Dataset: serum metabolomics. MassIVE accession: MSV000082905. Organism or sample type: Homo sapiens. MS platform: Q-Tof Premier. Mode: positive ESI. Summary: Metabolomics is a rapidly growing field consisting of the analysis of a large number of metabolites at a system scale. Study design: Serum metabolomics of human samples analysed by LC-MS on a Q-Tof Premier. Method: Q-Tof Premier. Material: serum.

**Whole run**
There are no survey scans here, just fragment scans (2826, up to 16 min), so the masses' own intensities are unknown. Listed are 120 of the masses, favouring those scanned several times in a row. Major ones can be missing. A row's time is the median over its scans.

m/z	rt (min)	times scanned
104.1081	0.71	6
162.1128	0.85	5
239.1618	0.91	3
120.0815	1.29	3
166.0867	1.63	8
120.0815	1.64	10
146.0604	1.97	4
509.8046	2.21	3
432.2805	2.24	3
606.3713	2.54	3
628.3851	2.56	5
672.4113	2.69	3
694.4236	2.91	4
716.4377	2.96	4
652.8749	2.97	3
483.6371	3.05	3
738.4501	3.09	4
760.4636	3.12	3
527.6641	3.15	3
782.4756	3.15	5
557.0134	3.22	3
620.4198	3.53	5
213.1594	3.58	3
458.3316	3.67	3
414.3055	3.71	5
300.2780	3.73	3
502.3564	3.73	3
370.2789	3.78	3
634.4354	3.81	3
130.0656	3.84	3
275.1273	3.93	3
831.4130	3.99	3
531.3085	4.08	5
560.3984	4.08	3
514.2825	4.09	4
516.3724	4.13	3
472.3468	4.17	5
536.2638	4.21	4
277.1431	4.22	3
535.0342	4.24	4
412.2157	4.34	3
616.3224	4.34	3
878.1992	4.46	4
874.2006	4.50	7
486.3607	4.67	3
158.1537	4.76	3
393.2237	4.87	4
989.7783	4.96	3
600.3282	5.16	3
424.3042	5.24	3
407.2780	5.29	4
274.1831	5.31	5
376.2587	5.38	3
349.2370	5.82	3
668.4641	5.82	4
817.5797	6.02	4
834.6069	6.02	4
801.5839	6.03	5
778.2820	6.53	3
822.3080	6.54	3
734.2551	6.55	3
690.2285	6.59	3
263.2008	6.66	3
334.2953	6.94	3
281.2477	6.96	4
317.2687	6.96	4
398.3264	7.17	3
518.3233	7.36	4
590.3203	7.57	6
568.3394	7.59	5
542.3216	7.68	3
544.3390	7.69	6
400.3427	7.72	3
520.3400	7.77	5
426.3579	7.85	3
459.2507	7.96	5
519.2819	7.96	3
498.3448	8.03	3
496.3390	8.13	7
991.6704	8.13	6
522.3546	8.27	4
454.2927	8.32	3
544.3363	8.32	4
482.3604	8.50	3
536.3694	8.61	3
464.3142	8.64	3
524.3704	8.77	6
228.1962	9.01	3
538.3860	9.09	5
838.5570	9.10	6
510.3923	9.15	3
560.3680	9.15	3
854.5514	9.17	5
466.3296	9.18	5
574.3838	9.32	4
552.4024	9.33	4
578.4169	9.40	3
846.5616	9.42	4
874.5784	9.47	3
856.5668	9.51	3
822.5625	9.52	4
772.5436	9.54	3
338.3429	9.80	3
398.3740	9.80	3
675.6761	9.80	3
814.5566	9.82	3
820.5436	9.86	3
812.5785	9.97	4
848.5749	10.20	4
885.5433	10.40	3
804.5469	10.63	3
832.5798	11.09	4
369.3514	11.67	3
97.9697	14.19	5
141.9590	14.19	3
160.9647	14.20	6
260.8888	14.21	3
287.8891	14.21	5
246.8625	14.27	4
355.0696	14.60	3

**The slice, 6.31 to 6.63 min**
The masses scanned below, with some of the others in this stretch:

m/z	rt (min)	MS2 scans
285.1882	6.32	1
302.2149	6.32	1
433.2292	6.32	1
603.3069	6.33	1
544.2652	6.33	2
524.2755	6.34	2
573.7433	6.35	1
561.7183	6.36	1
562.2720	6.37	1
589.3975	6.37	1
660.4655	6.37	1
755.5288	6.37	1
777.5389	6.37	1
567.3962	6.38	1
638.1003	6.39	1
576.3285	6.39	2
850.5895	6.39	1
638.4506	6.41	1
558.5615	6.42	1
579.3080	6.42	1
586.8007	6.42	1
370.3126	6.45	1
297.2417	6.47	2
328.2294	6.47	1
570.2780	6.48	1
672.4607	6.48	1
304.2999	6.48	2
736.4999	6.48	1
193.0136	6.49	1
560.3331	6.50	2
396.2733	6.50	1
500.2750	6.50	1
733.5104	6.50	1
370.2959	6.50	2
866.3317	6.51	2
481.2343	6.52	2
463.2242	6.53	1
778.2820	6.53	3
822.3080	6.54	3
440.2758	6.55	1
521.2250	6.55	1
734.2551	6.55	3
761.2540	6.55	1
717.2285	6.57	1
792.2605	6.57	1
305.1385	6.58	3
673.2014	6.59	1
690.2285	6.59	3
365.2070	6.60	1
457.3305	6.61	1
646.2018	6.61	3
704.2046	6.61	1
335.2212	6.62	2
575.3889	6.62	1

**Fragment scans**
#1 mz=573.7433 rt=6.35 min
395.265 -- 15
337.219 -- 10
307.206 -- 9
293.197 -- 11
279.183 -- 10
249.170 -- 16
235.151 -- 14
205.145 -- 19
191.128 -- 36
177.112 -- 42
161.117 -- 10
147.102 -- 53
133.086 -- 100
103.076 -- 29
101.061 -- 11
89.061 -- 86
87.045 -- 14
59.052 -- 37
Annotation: Fragments with one fitting formula: 101.061 C5H9O2+, 89.061 C4H9O2+, 87.045 C4H7O2+. No confident formula. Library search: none.

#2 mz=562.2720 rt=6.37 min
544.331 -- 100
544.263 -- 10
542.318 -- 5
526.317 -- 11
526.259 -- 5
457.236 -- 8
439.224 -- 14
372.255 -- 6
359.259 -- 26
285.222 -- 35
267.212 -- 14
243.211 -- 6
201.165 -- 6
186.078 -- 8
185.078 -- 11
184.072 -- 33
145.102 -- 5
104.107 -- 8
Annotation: Ion formula probably C26H45NO10P+. This ion alone may not settle the call.

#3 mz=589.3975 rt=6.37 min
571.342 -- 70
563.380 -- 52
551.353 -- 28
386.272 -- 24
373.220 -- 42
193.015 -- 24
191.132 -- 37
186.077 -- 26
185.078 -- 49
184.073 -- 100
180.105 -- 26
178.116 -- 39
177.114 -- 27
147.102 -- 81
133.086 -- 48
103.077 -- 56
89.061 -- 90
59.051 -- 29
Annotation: Fragments with one fitting formula: 89.061 C4H9O2+. No confident formula. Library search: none.

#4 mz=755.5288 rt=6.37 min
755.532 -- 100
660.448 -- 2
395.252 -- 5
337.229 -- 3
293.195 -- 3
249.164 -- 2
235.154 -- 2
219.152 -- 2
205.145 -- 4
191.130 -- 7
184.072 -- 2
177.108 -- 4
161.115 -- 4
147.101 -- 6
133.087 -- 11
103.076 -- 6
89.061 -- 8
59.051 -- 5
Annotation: Fragments with one fitting formula: 89.061 C4H9O2+. No confident formula. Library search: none.

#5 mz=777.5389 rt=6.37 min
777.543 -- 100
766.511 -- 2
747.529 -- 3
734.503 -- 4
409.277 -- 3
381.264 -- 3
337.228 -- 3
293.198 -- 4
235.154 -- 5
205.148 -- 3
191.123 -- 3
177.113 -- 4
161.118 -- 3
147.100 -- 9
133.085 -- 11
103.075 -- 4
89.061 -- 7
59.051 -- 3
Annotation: Mass differences fit CH2O to 747.529. Fragments with one fitting formula: 89.061 C4H9O2+. No confident formula. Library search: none.

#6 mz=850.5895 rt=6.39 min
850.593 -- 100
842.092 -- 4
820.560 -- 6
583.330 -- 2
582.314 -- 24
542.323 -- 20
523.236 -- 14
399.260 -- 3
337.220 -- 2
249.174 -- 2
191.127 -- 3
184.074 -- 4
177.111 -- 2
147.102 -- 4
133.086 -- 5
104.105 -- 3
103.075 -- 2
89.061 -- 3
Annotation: Fragments with one fitting formula: 89.061 C4H9O2+. No confident formula. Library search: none.

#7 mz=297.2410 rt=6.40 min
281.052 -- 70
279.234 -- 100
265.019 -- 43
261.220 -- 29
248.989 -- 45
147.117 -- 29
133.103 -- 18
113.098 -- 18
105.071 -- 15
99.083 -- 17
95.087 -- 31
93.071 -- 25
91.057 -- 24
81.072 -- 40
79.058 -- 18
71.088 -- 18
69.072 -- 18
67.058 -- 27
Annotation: Ion formula probably C18H33O3+.

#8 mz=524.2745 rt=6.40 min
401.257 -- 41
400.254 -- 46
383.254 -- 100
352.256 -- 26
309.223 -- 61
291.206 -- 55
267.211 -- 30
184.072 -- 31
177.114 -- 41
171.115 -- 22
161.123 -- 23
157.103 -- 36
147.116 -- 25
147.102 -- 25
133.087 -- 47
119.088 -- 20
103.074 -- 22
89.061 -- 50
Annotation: Ion formula probably C27H43NO7P+. A better scan would help confirm this. Estimated probability 0.80.
Peak assignments: 309.223 = C22H29O+ | 147.102 = C7H15O3+ | 103.074 = C5H11O2+

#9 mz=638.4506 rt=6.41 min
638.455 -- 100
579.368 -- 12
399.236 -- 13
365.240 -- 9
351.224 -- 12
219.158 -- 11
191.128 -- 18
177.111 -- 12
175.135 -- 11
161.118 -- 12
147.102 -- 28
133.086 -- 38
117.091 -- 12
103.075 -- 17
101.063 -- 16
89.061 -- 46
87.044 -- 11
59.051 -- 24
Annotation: Fragments with one fitting formula: 89.061 C4H9O2+, 87.044 C4H7O2+. No confident formula. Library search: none.

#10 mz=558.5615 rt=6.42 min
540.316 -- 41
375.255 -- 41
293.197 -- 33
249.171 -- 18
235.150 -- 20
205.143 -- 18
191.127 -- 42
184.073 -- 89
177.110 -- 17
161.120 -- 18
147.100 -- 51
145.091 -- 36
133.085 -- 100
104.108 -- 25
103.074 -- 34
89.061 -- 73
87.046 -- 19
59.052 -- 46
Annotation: Fragments with one fitting formula: 104.108 C5H14NO+, 89.061 C4H9O2+. No confident formula. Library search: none.

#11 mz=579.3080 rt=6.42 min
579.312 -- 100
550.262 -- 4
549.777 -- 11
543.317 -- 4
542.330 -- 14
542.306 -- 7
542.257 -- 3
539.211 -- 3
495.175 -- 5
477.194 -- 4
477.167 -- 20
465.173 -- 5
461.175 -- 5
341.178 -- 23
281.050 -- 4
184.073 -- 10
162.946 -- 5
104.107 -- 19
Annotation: Fragments with one fitting formula: 104.107 C5H14NO+. No confident formula. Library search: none.

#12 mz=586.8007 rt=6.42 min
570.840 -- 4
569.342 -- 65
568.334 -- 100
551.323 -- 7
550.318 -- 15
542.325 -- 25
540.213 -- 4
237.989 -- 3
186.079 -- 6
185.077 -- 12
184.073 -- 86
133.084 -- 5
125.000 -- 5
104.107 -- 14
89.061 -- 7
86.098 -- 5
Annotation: Fragments with one fitting formula: 104.107 C5H14NO+, 89.061 C4H9O2+, 86.098 C5H12N+. No confident formula. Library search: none.

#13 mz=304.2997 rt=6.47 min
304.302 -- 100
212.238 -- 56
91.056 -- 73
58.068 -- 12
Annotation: [M]+ of C21H38N: Benzododecinium, CCCCCCCCCCCC[N+](C)(C)Cc1ccccc1, or an isomer much like it. Estimated probability 0.96. Likely class: Benzene and substituted derivatives.
Peak assignments: 304.302 = C21H38N+ (precursor) | 212.238 = C14H30N+ loss of C7H8 | 91.056 = C7H7+

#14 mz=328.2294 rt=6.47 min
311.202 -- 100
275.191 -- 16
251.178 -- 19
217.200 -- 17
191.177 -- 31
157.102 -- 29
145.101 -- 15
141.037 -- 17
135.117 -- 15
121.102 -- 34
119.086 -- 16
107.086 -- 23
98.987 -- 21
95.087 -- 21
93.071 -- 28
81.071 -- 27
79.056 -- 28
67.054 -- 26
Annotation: Fragments with one fitting formula: 157.102 C12H13+, 121.102 C9H13+, 119.086 C9H11+, 107.086 C8H11+, 95.087 C7H11+, 93.071 C7H9+, 81.071 C6H9+, 79.056 C6H7+, 67.054 C5H7+. No confident formula. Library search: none.

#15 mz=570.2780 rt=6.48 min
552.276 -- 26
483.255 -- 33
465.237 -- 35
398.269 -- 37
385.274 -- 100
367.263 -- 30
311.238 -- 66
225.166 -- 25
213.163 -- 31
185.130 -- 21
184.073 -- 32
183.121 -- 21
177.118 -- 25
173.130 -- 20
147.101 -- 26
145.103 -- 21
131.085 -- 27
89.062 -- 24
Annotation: No confident formula. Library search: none.

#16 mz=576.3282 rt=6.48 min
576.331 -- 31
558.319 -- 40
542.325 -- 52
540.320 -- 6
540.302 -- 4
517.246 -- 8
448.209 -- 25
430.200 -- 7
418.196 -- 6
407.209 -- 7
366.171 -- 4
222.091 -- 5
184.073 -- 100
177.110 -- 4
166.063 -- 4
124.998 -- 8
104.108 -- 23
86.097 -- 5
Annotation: Ion C28H51NO9P+, likely [M+H]+ of C28H50NO9P; structure open. Estimated probability 0.77.
Peak assignments: 576.331 = C28H51NO9P+ (precursor) | 558.319 = C28H49NO8P+ loss of H2O | 448.209 = C20H35NO8P+ | 430.200 = C20H33NO7P+ | 366.171 = C15H29NO7P+ | 184.073 = C5H15NO4P+ | 166.063 = C5H13NO3P+ | 104.108 = C5H14NO+ | 86.097 = C5H12N+

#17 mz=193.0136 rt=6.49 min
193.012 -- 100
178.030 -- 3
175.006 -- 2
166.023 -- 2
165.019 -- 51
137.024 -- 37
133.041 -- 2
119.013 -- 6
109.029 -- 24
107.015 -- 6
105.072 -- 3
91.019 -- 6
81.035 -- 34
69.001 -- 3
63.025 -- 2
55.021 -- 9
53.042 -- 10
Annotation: Ion C9H5O5+, likely [M+H]+ of C9H4O5; structure open. Estimated probability 0.78.
Peak assignments: 193.012 = C9H5O5+ (precursor) | 165.019 = C8H5O4+ loss of CO | 137.024 = C7H5O3+ loss of C2O2 | 109.029 = C6H5O2+ loss of C3O3

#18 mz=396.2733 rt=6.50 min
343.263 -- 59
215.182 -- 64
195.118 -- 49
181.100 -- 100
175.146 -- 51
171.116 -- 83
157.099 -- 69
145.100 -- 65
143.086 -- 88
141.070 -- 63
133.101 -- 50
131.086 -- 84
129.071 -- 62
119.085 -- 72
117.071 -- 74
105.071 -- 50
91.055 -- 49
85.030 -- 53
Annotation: Ion formula probably C22H38NO5+. Estimated probability 0.66.
Peak assignments: 215.182 = C16H23+ | 195.118 = C15H15+ | 171.116 = C13H15+ | 143.086 = C11H11+ | 141.070 = C11H9+ | 133.101 = C10H13+ | 131.086 = C10H11+ | 129.071 = C10H9+ | 119.085 = C9H11+ | 117.071 = C9H9+ | 105.071 = C8H9+ | 91.055 = C7H7+ | 85.030 = C4H5O2+

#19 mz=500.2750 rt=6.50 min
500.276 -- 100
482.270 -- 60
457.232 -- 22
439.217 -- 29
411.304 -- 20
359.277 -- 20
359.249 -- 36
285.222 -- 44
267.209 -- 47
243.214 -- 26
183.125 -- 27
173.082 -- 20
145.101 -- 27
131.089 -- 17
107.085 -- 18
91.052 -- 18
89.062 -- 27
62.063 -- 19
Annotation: Mass differences fit H2O to 482.270. No confident formula. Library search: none.

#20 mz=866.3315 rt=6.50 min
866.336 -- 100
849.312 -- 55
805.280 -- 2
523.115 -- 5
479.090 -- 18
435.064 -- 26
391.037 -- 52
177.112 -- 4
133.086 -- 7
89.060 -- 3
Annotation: Mass differences fit NH3 to 849.312. Fragments with one fitting formula: 89.060 C4H9O2+. No confident formula. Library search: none.

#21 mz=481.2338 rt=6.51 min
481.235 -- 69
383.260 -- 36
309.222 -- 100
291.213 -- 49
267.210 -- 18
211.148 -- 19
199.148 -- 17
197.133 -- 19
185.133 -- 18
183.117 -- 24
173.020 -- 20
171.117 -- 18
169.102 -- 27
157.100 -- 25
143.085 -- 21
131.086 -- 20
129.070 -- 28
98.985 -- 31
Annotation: Mass differences fit H3PO4 to 383.260. Fragments with one fitting formula: 129.070 C10H9+. Formula candidates: C25H38O7P+ 0.19. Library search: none.

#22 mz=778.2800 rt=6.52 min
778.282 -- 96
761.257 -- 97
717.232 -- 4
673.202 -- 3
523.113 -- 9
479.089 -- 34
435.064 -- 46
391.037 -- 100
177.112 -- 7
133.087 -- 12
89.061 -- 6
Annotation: Mass differences fit NH3 to 761.257. Fragments with one fitting formula: 89.061 C4H9O2+. No confident formula. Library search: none.

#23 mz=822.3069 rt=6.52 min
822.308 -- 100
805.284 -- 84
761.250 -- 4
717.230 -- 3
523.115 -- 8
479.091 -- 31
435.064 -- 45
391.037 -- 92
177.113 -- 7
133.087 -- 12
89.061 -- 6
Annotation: Mass differences fit NH3 to 805.284. Fragments with one fitting formula: 89.061 C4H9O2+. No confident formula. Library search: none.

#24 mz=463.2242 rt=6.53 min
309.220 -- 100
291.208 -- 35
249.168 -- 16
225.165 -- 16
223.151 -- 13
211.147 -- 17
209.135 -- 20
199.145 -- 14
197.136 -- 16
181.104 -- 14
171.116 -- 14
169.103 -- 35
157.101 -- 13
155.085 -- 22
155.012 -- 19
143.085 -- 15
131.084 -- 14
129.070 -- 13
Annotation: Fragments with one fitting formula: 169.103 C13H13+. No confident formula. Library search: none.

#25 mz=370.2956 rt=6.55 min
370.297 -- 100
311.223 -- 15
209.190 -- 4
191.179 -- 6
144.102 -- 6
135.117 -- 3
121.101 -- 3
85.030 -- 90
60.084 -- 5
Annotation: Level 3: CAR 14:1 | C21H39NO4 | [M+H]+.
Peak assignments: 370.297 = C21H40NO4+ (precursor) | 311.223 = C18H31O4+ loss of C3H9N | 209.190 = C14H25O+ | 191.179 = C14H23+ | 144.102 = C7H14NO2+

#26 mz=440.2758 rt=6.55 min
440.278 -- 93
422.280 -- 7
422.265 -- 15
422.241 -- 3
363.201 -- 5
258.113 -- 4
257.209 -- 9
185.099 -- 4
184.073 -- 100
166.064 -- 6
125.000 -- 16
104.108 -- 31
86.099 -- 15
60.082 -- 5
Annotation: Level 3: LPC 12:0 | C20H42NO7P | [M+H]+.
Peak assignments: 440.278 = C20H43NO7P+ (precursor) | 422.265 = C20H41NO6P+ loss of H2O | 258.113 = C8H21NO6P+ | 184.073 = C5H15NO4P+ | 166.064 = C5H13NO3P+ | 125.000 = C2H6O4P+ | 104.108 = C5H14NO+ | 60.082 = C3H10N+

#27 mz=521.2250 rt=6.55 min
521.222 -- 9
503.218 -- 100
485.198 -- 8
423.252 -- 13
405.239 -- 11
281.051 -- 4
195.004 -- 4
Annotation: Mass differences fit H2O to 503.218, H3PO4 to 423.252. No confident formula. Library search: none.

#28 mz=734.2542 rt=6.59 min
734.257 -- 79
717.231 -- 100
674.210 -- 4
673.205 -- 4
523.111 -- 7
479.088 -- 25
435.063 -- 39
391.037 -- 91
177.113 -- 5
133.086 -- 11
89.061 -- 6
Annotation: Mass differences fit NH3 to 717.231. Fragments with one fitting formula: 89.061 C4H9O2+. Formula candidates: C37H40N3O13+ 0.19. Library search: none.

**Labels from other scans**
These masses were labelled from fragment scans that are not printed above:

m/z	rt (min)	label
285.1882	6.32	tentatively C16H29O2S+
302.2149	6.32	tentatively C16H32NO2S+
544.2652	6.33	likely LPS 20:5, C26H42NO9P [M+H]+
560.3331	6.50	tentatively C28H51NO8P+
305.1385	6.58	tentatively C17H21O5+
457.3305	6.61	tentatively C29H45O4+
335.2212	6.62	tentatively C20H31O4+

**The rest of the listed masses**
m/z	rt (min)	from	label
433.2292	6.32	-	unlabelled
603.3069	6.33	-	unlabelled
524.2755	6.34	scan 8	tentatively C27H43NO7P+
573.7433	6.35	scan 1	unlabelled
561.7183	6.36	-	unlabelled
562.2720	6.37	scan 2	tentatively C26H45NO10P+
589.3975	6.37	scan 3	unlabelled
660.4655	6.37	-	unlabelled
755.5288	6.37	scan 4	unlabelled
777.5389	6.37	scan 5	unlabelled
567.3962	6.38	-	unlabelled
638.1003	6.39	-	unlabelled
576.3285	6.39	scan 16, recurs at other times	probably C28H50NO9P [M+H]+ (perhaps background, or a peak's tail)
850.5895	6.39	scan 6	unlabelled
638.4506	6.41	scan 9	unlabelled
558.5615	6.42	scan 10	unlabelled
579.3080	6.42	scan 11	unlabelled
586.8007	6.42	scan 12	unlabelled
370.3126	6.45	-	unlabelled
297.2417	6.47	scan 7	tentatively C18H33O3+
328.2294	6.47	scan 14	unlabelled
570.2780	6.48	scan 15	unlabelled
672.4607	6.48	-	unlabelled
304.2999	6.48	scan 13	Benzododecinium or an isomer, C21H38N [M]+, usually a lab contaminant
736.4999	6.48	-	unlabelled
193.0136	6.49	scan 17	probably C9H4O5 [M+H]+
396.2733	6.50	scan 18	tentatively C22H38NO5+
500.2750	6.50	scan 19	unlabelled
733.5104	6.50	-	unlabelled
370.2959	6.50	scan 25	CAR 14:1, C21H39NO4 [M+H]+
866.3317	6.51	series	probably an ethoxylated polymer, one of a series with steps of C2H4O
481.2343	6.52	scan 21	unlabelled
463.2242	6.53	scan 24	unlabelled
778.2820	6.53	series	probably an ethoxylated polymer, one of a series with steps of C2H4O
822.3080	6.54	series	probably an ethoxylated polymer, one of a series with steps of C2H4O
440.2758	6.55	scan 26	LPC 12:0, C20H42NO7P [M+H]+
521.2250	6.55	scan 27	unlabelled
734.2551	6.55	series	probably an ethoxylated polymer, one of a series with steps of C2H4O
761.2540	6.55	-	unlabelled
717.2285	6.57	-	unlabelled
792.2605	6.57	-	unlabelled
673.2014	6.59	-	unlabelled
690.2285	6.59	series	probably an ethoxylated polymer, one of a series with steps of C2H4O
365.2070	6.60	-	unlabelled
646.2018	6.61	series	probably an ethoxylated polymer, one of a series with steps of C2H4O
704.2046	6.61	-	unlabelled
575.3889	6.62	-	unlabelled